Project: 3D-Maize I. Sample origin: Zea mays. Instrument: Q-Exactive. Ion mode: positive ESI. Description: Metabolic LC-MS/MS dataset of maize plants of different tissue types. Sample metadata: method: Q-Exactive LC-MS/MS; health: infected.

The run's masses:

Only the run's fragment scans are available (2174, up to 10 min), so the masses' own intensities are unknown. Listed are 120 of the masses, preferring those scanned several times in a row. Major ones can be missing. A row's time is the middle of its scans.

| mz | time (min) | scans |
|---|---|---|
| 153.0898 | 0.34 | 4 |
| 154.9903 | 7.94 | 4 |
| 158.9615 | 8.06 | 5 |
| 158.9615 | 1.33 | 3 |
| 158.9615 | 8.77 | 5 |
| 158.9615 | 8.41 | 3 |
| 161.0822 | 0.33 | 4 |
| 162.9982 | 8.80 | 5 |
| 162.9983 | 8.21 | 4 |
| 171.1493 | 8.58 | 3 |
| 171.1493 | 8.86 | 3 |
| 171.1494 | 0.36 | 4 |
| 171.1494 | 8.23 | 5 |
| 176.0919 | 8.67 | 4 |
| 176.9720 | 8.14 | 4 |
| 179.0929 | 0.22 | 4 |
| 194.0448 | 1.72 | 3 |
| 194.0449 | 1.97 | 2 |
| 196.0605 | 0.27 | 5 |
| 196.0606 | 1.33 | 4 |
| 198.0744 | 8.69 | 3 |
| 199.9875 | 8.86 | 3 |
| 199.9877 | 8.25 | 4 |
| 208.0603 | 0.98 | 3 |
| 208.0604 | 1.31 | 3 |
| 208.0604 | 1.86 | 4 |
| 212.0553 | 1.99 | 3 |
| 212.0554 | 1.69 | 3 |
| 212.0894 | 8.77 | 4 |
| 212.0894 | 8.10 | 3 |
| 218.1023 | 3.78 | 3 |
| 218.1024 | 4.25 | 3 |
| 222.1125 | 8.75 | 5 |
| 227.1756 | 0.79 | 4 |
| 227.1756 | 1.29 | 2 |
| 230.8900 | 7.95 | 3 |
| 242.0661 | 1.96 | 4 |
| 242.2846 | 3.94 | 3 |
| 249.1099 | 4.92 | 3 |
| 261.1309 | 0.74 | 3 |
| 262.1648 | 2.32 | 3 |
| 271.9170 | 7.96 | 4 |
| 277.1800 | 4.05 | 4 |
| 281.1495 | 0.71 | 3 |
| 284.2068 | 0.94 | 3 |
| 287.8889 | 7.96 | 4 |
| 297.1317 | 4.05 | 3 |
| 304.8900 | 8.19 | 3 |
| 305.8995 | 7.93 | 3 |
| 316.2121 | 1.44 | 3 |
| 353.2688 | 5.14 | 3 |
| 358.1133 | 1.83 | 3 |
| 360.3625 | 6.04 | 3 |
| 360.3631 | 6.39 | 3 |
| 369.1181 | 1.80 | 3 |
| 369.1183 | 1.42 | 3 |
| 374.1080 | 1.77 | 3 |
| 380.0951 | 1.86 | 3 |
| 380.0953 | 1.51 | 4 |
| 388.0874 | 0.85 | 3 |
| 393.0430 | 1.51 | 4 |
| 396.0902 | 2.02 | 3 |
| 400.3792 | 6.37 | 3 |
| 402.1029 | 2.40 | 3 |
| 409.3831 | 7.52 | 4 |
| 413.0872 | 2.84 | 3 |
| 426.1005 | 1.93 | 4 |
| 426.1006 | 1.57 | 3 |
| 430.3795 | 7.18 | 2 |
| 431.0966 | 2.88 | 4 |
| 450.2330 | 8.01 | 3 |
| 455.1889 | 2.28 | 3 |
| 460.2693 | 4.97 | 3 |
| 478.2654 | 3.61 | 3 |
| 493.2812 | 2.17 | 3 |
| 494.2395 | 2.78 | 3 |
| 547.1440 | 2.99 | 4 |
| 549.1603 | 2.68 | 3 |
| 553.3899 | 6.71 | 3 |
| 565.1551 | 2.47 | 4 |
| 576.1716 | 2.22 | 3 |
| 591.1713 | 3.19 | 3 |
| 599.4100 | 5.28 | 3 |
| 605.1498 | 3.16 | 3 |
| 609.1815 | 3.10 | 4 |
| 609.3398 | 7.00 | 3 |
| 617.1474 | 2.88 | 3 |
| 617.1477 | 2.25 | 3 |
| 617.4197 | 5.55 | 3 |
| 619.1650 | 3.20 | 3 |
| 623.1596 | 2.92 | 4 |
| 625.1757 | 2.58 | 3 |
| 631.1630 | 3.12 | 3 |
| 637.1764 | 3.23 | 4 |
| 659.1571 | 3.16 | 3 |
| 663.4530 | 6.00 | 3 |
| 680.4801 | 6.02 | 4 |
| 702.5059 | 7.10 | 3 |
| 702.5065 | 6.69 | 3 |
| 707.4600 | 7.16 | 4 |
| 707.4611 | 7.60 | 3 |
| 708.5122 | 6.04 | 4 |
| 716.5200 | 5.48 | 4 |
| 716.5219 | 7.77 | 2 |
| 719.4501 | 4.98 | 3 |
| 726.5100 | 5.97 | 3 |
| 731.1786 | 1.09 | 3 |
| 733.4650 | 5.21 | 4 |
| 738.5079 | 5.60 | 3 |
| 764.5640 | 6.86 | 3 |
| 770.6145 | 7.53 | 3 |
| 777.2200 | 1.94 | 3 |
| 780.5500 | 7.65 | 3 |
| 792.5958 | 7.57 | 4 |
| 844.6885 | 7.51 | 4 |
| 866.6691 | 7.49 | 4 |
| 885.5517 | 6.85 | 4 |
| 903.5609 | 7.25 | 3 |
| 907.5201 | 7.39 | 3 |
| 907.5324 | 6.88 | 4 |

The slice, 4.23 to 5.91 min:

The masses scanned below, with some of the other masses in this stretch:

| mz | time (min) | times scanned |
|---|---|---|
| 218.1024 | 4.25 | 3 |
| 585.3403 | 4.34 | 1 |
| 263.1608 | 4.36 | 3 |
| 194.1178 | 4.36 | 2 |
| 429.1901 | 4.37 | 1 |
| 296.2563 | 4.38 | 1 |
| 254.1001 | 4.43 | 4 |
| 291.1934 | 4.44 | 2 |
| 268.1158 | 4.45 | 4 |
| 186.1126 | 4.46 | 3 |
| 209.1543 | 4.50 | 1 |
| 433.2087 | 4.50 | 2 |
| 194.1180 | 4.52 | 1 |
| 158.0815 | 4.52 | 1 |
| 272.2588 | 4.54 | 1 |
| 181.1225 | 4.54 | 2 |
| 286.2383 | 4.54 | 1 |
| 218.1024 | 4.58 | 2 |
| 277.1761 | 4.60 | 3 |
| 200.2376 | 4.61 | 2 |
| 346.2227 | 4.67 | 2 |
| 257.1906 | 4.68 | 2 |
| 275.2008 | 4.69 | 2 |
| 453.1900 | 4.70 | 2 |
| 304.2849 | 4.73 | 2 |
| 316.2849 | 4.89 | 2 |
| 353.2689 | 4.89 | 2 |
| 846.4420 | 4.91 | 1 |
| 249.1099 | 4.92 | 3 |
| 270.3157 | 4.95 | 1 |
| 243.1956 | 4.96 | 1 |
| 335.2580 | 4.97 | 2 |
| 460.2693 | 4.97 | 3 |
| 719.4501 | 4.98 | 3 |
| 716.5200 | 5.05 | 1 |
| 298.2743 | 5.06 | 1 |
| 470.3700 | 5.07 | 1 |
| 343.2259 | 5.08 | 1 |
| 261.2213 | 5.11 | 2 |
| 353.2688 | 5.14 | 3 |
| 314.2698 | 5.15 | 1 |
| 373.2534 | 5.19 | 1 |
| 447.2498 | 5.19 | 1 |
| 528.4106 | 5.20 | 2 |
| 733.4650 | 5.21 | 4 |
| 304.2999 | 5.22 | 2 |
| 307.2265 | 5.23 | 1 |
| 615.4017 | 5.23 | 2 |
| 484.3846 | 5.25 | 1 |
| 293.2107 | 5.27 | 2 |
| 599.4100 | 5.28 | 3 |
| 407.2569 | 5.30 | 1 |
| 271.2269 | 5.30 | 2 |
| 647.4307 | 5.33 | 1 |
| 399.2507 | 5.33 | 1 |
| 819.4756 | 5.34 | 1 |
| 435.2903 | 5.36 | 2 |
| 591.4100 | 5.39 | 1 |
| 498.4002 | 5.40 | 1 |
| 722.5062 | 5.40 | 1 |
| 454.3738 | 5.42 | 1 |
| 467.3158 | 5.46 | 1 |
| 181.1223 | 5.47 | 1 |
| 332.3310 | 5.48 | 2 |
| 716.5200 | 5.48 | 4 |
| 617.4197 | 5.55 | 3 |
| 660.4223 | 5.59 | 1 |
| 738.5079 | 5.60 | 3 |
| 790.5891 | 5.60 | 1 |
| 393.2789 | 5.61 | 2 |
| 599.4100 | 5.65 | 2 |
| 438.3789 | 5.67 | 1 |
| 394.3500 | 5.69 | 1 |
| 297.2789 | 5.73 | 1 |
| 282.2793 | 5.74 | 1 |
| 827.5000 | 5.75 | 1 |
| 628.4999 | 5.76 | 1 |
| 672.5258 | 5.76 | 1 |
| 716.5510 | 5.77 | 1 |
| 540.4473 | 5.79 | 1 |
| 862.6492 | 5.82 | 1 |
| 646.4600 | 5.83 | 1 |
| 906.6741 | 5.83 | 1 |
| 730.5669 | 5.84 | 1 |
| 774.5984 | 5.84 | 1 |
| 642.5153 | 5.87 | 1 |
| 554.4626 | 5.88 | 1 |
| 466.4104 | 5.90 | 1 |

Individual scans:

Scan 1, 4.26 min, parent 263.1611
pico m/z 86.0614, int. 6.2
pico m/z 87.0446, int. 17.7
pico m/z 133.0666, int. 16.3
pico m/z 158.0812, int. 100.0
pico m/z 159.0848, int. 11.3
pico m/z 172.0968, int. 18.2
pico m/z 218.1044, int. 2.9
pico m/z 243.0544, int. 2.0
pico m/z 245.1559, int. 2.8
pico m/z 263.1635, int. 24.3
Ion formula probably C11H23N2O5+. A better scan would help confirm this. Estimated probability 0.63.
Peaks: 263.1635: precursor; 172.0968: C8H14NO3+; 158.0812: C7H12NO3+; 87.0446: C4H7O2+

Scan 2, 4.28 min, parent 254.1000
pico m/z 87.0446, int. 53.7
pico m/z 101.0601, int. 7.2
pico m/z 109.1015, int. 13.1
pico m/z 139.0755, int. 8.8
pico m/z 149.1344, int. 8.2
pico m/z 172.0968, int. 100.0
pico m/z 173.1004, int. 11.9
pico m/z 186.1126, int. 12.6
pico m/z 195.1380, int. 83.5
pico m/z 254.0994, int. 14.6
C10H17NNaO5+; most likely C10H17NO5 as [M+Na]+. No structure assigned. Estimated probability 0.75.
Possible structures for C10H17NO5 [M+Na]+ (probability): 2-[acetyl(2-acetyloxyethyl)amino]ethyl acetate, CC(=O)OCCN(CCOC(C)=O)C(C)=O, p=38%; other, p=62%
Peaks: 254.0994: precursor; 186.1126: C9H16NO3+; 172.0968: C8H14NO3+; 139.0755: C8H11O2+; 109.1015: C8H13+; 101.0601: C5H9O2+; 87.0446: C4H7O2+

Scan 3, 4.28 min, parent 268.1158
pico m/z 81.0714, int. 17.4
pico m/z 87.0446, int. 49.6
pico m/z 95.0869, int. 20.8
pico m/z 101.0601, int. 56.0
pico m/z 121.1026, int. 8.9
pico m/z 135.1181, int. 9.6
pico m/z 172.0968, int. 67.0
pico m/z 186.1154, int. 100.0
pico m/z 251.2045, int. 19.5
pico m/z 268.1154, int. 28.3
Ion formula probably C11H19NNaO5+. This ion alone may not settle the call. Estimated probability 0.71.
Peaks: 268.1154: precursor; 172.0968: C8H14NO3+; 135.1181: C10H15+; 101.0601: C5H9O2+; 87.0446: C4H7O2+

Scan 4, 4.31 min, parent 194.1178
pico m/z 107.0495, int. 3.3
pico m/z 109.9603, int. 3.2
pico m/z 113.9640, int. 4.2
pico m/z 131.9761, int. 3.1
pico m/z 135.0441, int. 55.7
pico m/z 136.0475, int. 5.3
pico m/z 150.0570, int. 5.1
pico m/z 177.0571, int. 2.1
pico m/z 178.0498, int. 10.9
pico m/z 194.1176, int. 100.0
Ion formula probably C11H16NO2+. Estimated probability 0.79.
Peaks: 194.1176: precursor; 135.0441: C8H7O2+; 107.0495: C7H7O+

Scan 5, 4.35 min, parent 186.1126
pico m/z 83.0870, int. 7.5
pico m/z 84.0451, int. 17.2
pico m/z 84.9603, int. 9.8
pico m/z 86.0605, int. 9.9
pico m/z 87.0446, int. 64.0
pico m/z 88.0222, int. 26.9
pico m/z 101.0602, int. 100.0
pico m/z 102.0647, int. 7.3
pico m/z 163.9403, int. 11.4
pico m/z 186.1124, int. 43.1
Ion formula probably C9H16NO3+. Estimated probability 0.78.
Peaks: 186.1124: precursor; 101.0602: C5H9O2+; 87.0446: C4H7O2+; 86.0605: C4H8NO+; 84.0451: C4H6NO+

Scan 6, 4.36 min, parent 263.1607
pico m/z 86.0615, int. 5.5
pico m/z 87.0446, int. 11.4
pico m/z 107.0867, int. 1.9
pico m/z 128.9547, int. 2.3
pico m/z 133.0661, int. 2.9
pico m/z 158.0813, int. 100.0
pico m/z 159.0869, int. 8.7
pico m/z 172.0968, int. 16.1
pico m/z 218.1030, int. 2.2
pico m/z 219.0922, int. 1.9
Ion formula probably C11H23N2O5+. A better scan would help confirm this. Estimated probability 0.78.
Peaks: 172.0968: C8H14NO3+; 158.0813: C7H12NO3+; 87.0446: C4H7O2+

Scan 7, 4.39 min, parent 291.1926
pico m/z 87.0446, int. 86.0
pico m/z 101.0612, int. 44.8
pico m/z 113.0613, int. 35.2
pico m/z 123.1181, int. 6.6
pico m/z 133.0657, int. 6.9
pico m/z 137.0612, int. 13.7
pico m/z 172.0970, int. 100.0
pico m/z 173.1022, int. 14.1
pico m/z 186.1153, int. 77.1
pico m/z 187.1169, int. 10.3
Ion formula probably C16H28NaO3+. This ion alone may not settle the call. Much of the strong signal is not assigned to this ion.

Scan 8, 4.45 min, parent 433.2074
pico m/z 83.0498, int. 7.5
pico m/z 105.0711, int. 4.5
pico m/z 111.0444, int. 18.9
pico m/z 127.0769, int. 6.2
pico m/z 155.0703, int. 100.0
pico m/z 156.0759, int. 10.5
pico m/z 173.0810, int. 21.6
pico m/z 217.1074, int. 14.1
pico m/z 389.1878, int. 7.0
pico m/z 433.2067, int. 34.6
[M+H]+ of C20H32O10; best candidate, uncertain: 1,4,7,14,17,20-hexaoxacyclohexacosane-8,13,21,26-tetrone, O=C1CCCCC(=O)OCCOCCOC(=O)CCCCC(=O)OCCOCCO1. Estimated probability 0.66. Class: Carboxylic acids and derivatives.
Possible structures for C20H32O10 [M+H]+ (probability): 1,4,7,14,17,20-hexaoxacyclohexacosane-8,13,21,26-tetrone, O=C1CCCCC(=O)OCCOCCOC(=O)CCCCC(=O)OCCOCCO1, p=66%; other, p=34%
Peaks: 433.2067: precursor; 217.1074: C10H17O5+; 173.0810: C8H13O4+; 155.0703: C8H11O3+; 111.0444: C6H7O2+; 105.0711: C8H9+; 83.0498: C5H7O+

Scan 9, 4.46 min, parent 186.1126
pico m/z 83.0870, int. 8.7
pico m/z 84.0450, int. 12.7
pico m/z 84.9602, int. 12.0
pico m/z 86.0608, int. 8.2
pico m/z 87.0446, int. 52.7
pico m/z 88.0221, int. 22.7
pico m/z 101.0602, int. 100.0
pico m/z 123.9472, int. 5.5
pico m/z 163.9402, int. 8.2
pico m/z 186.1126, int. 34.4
Ion formula probably C9H16NO3+. Estimated probability 0.78.
Peaks: 186.1126: precursor; 101.0602: C5H9O2+; 87.0446: C4H7O2+; 86.0608: C4H8NO+; 84.0450: C4H6NO+

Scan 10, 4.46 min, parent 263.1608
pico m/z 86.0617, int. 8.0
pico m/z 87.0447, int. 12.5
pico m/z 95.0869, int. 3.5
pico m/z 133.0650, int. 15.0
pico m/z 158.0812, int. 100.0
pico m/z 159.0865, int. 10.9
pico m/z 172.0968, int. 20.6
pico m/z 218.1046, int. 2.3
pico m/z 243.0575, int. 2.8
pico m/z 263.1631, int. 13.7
Ion formula probably C11H23N2O5+. A better scan would help confirm this. Estimated probability 0.76.
Peaks: 263.1631: precursor; 172.0968: C8H14NO3+; 158.0812: C7H12NO3+; 133.0650: C9H9O+; 87.0447: C4H7O2+

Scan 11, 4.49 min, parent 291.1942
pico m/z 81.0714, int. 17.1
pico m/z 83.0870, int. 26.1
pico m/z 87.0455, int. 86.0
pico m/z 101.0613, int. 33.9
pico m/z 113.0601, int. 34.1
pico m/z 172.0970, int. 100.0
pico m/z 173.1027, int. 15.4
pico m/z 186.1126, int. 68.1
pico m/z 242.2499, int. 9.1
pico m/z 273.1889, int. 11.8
Ion formula probably C18H27O3+. A better scan would help confirm this. Much of the strong signal is not assigned to this ion.

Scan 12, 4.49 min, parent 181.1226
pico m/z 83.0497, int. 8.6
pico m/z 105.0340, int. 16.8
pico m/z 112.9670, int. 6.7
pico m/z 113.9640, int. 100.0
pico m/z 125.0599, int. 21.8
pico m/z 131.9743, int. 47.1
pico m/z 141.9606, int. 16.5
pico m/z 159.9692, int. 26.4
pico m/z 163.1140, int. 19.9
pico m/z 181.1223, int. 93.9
The ion is C11H17O2+. A better scan would help confirm this. Much of the strong signal is not assigned to this ion.

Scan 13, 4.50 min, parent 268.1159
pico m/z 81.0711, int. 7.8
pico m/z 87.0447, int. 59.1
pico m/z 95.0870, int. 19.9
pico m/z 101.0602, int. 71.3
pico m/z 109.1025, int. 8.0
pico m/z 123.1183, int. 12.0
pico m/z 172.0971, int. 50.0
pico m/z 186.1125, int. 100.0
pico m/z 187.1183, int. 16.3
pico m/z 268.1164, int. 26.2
Ion formula probably C11H19NNaO5+. This ion alone may not settle the call. Estimated probability 0.76.
Peaks: 268.1164: precursor; 186.1125: C9H16NO3+; 172.0971: C8H14NO3+; 101.0602: C5H9O2+; 87.0447: C4H7O2+

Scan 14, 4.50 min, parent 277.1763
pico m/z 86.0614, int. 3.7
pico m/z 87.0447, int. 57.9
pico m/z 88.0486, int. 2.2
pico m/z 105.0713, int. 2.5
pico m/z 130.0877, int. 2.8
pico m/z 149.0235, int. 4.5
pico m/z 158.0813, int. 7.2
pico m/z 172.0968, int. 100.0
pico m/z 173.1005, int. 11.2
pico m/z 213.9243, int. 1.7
Ion formula probably C12H25N2O5+. Estimated probability 0.90.
Peaks: 172.0968: C8H14NO3+; 158.0813: C7H12NO3+; 149.0235: C8H5O3+; 87.0447: C4H7O2+

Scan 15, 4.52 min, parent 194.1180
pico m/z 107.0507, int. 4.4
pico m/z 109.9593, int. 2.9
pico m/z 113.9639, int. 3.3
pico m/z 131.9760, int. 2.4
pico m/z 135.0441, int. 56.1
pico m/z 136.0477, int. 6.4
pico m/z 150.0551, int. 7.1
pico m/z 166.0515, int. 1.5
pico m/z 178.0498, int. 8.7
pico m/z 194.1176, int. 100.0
C11H16NO2+; most likely C11H15NO2 as [M+H]+. No structure assigned. Estimated probability 0.73.
Peaks: 194.1176: precursor; 150.0551: C8H8NO2+; 135.0441: C8H7O2+

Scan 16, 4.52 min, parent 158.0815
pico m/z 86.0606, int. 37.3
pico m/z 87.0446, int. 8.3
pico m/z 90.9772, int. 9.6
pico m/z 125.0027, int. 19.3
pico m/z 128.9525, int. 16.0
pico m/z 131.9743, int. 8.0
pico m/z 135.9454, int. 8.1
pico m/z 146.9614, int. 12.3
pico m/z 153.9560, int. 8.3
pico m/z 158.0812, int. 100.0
Ion formula probably C7H12NO3+. This ion alone may not settle the call.

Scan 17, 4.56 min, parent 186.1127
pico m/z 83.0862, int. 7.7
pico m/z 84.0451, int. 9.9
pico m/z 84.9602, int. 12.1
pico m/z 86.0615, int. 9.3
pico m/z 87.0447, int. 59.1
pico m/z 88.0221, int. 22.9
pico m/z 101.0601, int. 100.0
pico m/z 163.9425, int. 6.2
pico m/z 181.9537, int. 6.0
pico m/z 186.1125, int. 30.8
Ion formula probably C9H16NO3+. Estimated probability 0.78.
Peaks: 186.1125: precursor; 101.0601: C5H9O2+; 87.0447: C4H7O2+; 84.0451: C4H6NO+; 83.0862: C6H11+

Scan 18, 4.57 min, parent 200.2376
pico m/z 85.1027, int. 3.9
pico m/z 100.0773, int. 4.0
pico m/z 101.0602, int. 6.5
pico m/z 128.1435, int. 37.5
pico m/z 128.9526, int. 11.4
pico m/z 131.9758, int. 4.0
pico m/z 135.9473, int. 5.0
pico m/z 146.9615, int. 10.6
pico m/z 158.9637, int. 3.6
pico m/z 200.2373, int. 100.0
Ion formula probably C13H30N+. The call may need more than this one scan.

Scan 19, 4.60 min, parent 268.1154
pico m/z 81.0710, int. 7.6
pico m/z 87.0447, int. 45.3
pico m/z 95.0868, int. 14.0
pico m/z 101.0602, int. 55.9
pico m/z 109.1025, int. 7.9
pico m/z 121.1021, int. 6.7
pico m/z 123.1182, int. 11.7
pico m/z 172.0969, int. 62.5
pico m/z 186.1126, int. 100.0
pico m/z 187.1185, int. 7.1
Ion formula probably C11H19NNaO5+. This ion alone may not settle the call. Estimated probability 0.74.
Peaks: 186.1126: C9H16NO3+; 172.0969: C8H14NO3+; 121.1021: C9H13+; 101.0602: C5H9O2+; 87.0447: C4H7O2+; 81.0710: C6H9+

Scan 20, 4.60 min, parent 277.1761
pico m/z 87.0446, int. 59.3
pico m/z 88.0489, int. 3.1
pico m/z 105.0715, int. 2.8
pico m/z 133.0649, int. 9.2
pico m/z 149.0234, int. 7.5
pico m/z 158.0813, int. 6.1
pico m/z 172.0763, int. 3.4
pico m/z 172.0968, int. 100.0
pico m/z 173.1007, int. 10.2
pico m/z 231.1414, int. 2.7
Ion formula probably C12H25N2O5+. Estimated probability 0.90.
Peaks: 172.0968: C8H14NO3+; 158.0813: C7H12NO3+; 149.0234: C8H5O3+; 133.0649: C9H9O+; 87.0446: C4H7O2+

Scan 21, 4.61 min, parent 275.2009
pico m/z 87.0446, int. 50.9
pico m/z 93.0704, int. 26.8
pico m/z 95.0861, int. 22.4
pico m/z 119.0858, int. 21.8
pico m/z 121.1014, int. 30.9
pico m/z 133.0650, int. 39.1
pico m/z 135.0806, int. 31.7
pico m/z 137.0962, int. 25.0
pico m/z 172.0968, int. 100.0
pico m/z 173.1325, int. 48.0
C18H27O2+; most likely C18H26O2 as [M+H]+. No structure assigned. Estimated probability 0.73.
Peaks: 173.1325: C13H17+; 137.0962: C9H13O+; 135.0806: C9H11O+; 133.0650: C9H9O+; 121.1014: C9H13+; 119.0858: C9H11+; 95.0861: C7H11+; 93.0704: C7H9+; 87.0446: C4H7O2+

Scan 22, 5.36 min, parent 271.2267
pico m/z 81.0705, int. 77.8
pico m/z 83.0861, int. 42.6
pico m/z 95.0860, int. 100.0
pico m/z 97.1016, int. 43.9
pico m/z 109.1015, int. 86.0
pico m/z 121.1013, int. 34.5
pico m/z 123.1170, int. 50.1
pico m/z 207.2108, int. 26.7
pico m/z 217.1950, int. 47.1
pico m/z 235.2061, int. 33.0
Level 3: related to the [M+H]+ ion of 8-hydroxy-8-(3-octyloxiran-2-yl)octanoic acid, CCCCCCCCC1OC1C(O)CCCCCCC(=O)O, with -C2H4O (-44.0262 Da). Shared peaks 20, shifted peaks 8. Formula C16H30O3, [M+H]+. Treat the relationship as a lead only.
Peaks: 235.2061: C16H27O+; 217.1950: C16H25+; 207.2108: C15H27+; 123.1170: C9H15+; 121.1013: C9H13+; 109.1015: C8H13+; 97.1016: C7H13+; 95.0860: C7H11+; 83.0861: C6H11+; 81.0705: C6H9+

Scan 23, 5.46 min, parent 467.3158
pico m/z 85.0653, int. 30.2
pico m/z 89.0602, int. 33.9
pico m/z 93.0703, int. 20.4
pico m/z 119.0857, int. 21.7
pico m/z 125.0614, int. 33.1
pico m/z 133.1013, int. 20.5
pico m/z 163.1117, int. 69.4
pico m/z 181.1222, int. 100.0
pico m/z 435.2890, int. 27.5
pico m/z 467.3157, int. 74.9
The ion is C30H43O4+. Estimated probability 0.99.
Peaks: 467.3157: precursor; 435.2890: C29H39O3+; 181.1222: C11H17O2+; 163.1117: C11H15O+; 133.1013: C10H13+; 119.0857: C9H11+; 93.0703: C7H9+; 85.0653: C5H9O+

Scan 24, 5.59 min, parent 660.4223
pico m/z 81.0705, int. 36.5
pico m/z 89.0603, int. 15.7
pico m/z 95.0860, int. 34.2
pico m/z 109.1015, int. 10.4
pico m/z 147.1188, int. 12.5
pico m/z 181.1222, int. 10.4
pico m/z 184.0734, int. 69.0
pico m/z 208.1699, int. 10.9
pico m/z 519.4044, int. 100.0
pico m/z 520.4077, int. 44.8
The ion is C32H64NNaO9P+. Estimated probability 0.97. Class: Glycerophospholipids. This ion alone may not settle the call.
Peaks: 519.4044: C30H56NaO5+; 208.1699: C13H22NO+; 181.1222: C11H17O2+; 109.1015: C8H13+; 95.0860: C7H11+; 81.0705: C6H9+

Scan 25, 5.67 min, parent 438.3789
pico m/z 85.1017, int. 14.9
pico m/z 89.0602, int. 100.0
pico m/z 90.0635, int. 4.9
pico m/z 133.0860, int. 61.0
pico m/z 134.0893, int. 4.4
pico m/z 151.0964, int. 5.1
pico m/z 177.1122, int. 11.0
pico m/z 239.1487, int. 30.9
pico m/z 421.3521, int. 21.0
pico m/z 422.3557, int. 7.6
C23H52NO6+; most likely C23H48O6 as [M+NH4]+. No structure assigned. Estimated probability 0.99.
Peaks: 421.3521: C23H49O6+; 239.1487: C10H23O6+; 151.0964: C6H15O4+; 85.1017: C6H13+

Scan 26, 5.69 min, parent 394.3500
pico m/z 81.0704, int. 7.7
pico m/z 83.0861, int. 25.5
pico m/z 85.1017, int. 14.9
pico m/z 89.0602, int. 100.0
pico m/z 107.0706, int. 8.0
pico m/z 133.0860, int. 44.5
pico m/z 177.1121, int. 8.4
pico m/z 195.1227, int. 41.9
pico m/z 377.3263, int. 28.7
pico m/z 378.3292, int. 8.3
C21H48NO5+; most likely C21H44O5 as [M+NH4]+. No structure assigned. Estimated probability 0.93.
Peaks: 377.3263: C21H45O5+; 195.1227: C8H19O5+; 107.0706: C4H11O3+; 85.1017: C6H13+; 83.0861: C6H11+; 81.0704: C6H9+

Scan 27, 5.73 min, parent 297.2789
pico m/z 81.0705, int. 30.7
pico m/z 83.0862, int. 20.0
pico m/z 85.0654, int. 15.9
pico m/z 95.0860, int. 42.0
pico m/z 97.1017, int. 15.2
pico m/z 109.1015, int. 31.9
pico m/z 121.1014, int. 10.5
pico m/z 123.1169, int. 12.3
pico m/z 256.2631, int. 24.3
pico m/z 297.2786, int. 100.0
C19H37O2+; most likely C19H36O2 as [M+H]+. No structure assigned. Estimated probability 0.82.
Peaks: 297.2786: precursor; 123.1169: C9H15+; 121.1014: C9H13+; 109.1015: C8H13+; 97.1017: C7H13+; 95.0860: C7H11+; 85.0654: C5H9O+; 83.0862: C6H11+; 81.0705: C6H9+

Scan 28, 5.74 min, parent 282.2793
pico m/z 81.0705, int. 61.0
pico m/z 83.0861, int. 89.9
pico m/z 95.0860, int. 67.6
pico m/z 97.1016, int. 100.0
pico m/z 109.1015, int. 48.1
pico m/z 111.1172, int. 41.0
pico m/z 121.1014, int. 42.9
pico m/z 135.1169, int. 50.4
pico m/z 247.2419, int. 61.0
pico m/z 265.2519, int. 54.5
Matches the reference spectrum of FA 18:1 amide: C18H35NO, ion [M+H]+. The chain is known only by its carbons and double bonds.
Peaks: 247.2419: C18H31+; 135.1169: C10H15+; 121.1014: C9H13+; 111.1172: C8H15+; 109.1015: C8H13+; 97.1016: C7H13+; 95.0860: C7H11+; 83.0861: C6H11+; 81.0705: C6H9+

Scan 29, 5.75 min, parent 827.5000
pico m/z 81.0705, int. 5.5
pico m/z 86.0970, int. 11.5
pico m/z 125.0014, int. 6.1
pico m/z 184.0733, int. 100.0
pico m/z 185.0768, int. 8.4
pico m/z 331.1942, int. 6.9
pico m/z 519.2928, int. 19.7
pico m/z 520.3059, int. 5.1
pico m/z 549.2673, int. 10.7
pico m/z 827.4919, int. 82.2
Small ions: 86.0970 C5H12N+, 81.0705 C6H9+. No formula scored well. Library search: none.

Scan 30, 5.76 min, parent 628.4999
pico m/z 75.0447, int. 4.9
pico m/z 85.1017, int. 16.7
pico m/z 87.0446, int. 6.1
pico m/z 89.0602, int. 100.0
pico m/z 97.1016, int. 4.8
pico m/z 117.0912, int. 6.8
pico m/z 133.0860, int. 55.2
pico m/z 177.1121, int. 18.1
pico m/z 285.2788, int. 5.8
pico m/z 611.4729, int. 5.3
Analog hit: Polidocanol | CCCCCCCCCCCCOCCOCCOCCOCCOCCOCCOCCOCCOCCO | [M+NH4]+ | delta +28.0313 | +C2H4. 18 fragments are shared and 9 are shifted. Likely C32H66O10, observed as [M+NH4]+. Probably C2H4 more (chain two carbons longer, or two methyls); the site is not known. The link is tentative.
Peaks: 611.4729: C32H67O10+; 285.2788: C18H37O2+; 177.1121: C8H17O4+; 133.0860: C6H13O3+; 117.0912: C6H13O2+; 97.1016: C7H13+; 89.0602: C4H9O2+; 87.0446: C4H7O2+; 85.1017: C6H13+

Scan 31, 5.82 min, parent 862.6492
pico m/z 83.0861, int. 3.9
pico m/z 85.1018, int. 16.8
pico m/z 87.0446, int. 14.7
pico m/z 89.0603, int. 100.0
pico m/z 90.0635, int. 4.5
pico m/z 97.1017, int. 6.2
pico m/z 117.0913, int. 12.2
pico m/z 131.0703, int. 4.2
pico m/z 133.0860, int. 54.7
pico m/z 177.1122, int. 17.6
C43H92NO15+; most likely C43H88O15 as [M+NH4]+. No structure assigned. Estimated probability 0.96.
Peaks: 177.1122: C8H17O4+; 133.0860: C6H13O3+; 131.0703: C6H11O3+; 117.0913: C6H13O2+; 97.1017: C7H13+; 89.0603: C4H9O2+; 87.0446: C4H7O2+; 85.1018: C6H13+

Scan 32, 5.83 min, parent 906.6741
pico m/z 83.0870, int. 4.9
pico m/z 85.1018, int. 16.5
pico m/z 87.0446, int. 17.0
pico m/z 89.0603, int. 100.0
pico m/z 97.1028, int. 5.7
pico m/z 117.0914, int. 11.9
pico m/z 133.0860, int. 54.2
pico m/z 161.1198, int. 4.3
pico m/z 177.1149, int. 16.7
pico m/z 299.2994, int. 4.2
C45H96NO16+; most likely C45H92O16 as [M+NH4]+. No structure assigned. Estimated probability 0.93.
Possible structures for C45H92O16 [M+NH4]+ (probability): CCCCCCCCCCCCCCCOCCOCCOCCOCCOCCOCCOCCOCCOCCOCCOCCOCCOCCOCCOCCO, p=22%; other, p=78%
Peaks: 177.1149: C11H15NO+•; 133.0860: C6H13O3+; 117.0914: C6H13O2+; 89.0603: C4H9O2+; 87.0446: C4H7O2+; 85.1018: C6H13+

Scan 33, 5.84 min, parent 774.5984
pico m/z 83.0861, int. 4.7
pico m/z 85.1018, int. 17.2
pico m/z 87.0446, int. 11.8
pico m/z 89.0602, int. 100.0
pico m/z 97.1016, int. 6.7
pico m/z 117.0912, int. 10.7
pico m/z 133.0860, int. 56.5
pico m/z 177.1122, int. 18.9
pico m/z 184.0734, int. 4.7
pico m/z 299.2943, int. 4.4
C39H84NO13+; most likely C39H80O13 as [M+NH4]+. No structure assigned. Estimated probability 0.98. Class: Organooxygen compounds.
Possible structures for C39H80O13 [M+NH4]+ (probability): CCCCCCCCCCCCCCCOCCOCCOCCOCCOCCOCCOCCOCCOCCOCCOCCOCCO, p=49%; other, p=51%
Peaks: 299.2943: C19H39O2+; 177.1122: C8H17O4+; 133.0860: C6H13O3+; 117.0912: C6H13O2+; 97.1016: C7H13+; 89.0602: C4H9O2+; 87.0446: C4H7O2+; 85.1018: C6H13+; 83.0861: C6H11+

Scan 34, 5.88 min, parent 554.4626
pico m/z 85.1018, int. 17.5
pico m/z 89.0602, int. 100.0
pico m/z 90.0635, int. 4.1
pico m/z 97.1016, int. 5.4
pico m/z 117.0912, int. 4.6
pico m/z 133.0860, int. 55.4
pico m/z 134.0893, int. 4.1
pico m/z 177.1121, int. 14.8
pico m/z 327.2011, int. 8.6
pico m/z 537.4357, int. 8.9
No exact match. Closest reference: Polidocanol, CCCCCCCCCCCCOCCOCCOCCOCCOCCOCCOCCOCCOCCO ([M+NH4]+ 600.4681), shifted by -46.0055 (-CH2O2). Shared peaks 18, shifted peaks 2. That gives C29H60O8 ([M+NH4]+). Treat the relationship as a lead only.
Peaks: 537.4357: C29H61O8+; 327.2011: C14H31O8+; 117.0912: C6H13O2+; 97.1016: C7H13+; 85.1018: C6H13+

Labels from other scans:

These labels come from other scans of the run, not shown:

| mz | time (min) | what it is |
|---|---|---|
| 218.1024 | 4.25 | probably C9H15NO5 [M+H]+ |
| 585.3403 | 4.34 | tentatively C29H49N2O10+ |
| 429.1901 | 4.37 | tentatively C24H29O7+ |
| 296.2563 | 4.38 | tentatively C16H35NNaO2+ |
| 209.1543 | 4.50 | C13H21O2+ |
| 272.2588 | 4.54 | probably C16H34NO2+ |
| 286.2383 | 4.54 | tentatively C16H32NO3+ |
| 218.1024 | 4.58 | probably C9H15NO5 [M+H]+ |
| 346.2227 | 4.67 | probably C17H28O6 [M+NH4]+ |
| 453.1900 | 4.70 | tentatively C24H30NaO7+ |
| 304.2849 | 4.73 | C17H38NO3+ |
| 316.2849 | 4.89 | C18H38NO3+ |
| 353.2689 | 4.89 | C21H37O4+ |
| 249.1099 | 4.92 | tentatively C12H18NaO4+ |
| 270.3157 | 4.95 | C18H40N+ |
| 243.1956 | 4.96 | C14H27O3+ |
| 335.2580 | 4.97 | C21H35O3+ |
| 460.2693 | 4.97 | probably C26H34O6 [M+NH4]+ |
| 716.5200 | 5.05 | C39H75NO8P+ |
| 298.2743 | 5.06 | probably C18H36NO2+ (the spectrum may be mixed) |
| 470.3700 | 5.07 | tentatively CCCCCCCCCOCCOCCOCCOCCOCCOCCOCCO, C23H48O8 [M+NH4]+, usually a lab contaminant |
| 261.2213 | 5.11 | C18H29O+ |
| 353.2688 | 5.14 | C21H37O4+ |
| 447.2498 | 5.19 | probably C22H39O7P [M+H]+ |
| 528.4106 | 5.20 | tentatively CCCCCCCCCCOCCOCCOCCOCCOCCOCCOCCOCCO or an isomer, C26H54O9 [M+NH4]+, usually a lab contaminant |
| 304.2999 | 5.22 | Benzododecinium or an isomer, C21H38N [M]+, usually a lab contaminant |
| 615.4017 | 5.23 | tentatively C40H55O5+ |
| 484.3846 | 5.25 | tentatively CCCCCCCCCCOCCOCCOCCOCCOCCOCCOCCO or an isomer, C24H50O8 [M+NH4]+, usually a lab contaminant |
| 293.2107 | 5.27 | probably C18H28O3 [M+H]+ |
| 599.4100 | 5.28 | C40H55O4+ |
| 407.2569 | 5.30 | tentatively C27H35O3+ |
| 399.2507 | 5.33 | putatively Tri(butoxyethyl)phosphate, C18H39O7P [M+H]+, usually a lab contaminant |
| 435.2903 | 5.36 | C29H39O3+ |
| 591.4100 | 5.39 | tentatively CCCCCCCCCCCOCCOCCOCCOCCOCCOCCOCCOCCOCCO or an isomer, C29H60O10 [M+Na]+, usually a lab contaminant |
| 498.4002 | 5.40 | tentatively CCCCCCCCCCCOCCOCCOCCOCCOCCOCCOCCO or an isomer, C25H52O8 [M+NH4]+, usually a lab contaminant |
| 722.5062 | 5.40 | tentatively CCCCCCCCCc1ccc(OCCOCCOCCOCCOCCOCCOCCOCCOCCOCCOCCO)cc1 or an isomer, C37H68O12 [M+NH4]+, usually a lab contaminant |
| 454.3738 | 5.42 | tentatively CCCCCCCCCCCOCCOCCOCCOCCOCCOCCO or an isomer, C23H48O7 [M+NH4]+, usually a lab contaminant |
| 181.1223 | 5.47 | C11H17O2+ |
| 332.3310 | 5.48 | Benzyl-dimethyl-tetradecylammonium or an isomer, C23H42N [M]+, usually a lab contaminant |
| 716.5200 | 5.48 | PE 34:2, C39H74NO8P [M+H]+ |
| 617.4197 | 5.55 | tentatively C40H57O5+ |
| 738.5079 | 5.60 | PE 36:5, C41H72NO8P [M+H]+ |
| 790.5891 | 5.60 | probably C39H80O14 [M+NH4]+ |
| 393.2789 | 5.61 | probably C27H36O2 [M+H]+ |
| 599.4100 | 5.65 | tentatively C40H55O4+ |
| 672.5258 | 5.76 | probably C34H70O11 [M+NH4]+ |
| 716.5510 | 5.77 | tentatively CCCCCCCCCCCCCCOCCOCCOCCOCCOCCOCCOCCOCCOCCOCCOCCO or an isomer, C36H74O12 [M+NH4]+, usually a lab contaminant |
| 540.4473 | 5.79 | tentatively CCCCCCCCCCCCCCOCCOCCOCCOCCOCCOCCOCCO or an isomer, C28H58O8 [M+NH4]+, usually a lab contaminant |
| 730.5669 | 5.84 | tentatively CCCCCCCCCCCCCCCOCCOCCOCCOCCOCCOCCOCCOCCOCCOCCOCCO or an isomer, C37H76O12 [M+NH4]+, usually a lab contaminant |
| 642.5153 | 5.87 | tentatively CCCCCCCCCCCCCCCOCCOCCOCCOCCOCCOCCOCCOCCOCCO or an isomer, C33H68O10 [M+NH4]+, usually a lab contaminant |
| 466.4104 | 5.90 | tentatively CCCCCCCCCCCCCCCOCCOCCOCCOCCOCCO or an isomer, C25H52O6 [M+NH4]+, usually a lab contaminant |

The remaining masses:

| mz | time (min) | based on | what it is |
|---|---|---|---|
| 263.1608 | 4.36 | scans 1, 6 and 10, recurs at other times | tentatively C11H23N2O5+ (perhaps background, or a peak's tail) |
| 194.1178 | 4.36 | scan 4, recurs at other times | tentatively C11H16NO2+ (perhaps background, or a peak's tail) |
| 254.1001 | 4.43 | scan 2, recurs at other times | probably C10H17NO5 [M+Na]+ (perhaps background, or a peak's tail) |
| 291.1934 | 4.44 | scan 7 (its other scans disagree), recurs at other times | tentatively C16H28NaO3+ (the spectrum may be mixed) (perhaps background, or a peak's tail) |
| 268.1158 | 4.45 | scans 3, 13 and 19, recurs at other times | tentatively C11H19NNaO5+ (perhaps background, or a peak's tail) |
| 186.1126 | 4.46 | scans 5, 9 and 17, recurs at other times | tentatively C9H16NO3+ (perhaps background, or a peak's tail) |
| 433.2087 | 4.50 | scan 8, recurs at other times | tentatively 1,4,7,14,17,20-hexaoxacyclohexacosane-8,13,21,26-tetrone, C20H32O10 [M+H]+, usually a lab contaminant (perhaps background, or a peak's tail) |
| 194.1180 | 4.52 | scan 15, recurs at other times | probably C11H15NO2 [M+H]+ (perhaps background, or a peak's tail) |
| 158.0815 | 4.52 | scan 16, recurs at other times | tentatively C7H12NO3+ (perhaps background, or a peak's tail) |
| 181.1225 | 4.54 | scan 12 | probably C11H17O2+ (the spectrum may be mixed) |
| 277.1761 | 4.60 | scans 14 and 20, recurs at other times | tentatively C12H25N2O5+ (perhaps background, or a peak's tail) |
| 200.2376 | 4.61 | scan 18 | tentatively C13H30N+ |
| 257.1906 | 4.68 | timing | probably [M+H-H2O]+ of the molecule that gives 275.2008 (C18H26O2) |
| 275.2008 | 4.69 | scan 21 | probably C18H26O2 [M+H]+ |
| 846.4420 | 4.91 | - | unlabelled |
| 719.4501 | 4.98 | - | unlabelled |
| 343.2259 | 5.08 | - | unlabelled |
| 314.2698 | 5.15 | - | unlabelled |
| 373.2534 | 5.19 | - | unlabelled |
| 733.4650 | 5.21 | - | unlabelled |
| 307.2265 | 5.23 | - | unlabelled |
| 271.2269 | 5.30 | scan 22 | probably C16H30O3 [M+H]+ |
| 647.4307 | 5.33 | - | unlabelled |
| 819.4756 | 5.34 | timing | probably [2M+Na]+ of the molecule that gives 399.2507 (putatively Tri(butoxyethyl)phosphate), usually a lab contaminant |
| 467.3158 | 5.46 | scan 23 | C30H43O4+ |
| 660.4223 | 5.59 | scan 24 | probably C32H64NNaO9P+ |
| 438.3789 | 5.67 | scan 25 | probably C23H48O6 [M+NH4]+ |
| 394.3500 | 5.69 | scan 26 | probably C21H44O5 [M+NH4]+ |
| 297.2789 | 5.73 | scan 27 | probably C19H36O2 [M+H]+ |
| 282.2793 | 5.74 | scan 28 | putatively FA 18:1 amide, C18H35NO [M+H]+, usually a lab contaminant |
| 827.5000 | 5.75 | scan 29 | unlabelled |
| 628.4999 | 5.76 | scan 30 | probably C32H66O10 [M+NH4]+ |
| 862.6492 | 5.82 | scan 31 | probably C43H88O15 [M+NH4]+ |
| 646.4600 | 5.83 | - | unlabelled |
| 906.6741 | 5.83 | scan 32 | probably C45H92O16 [M+NH4]+ |
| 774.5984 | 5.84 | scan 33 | probably C39H80O13 [M+NH4]+ |
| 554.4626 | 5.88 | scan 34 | probably C29H60O8 [M+NH4]+, in a PEG-type series, so probably a contaminant |

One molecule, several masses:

- At 4.69 min, 2 masses probably come from one molecule, C18H26O2: 275.2008 [M+H]+ and 257.1906 [M+H-H2O]+.
- At 5.33 min, 2 masses probably come from one molecule, putatively Tri(butoxyethyl)phosphate (C18H39O7P), usually a lab contaminant: 399.2507 [M+H]+ and 819.4756 [2M+Na]+.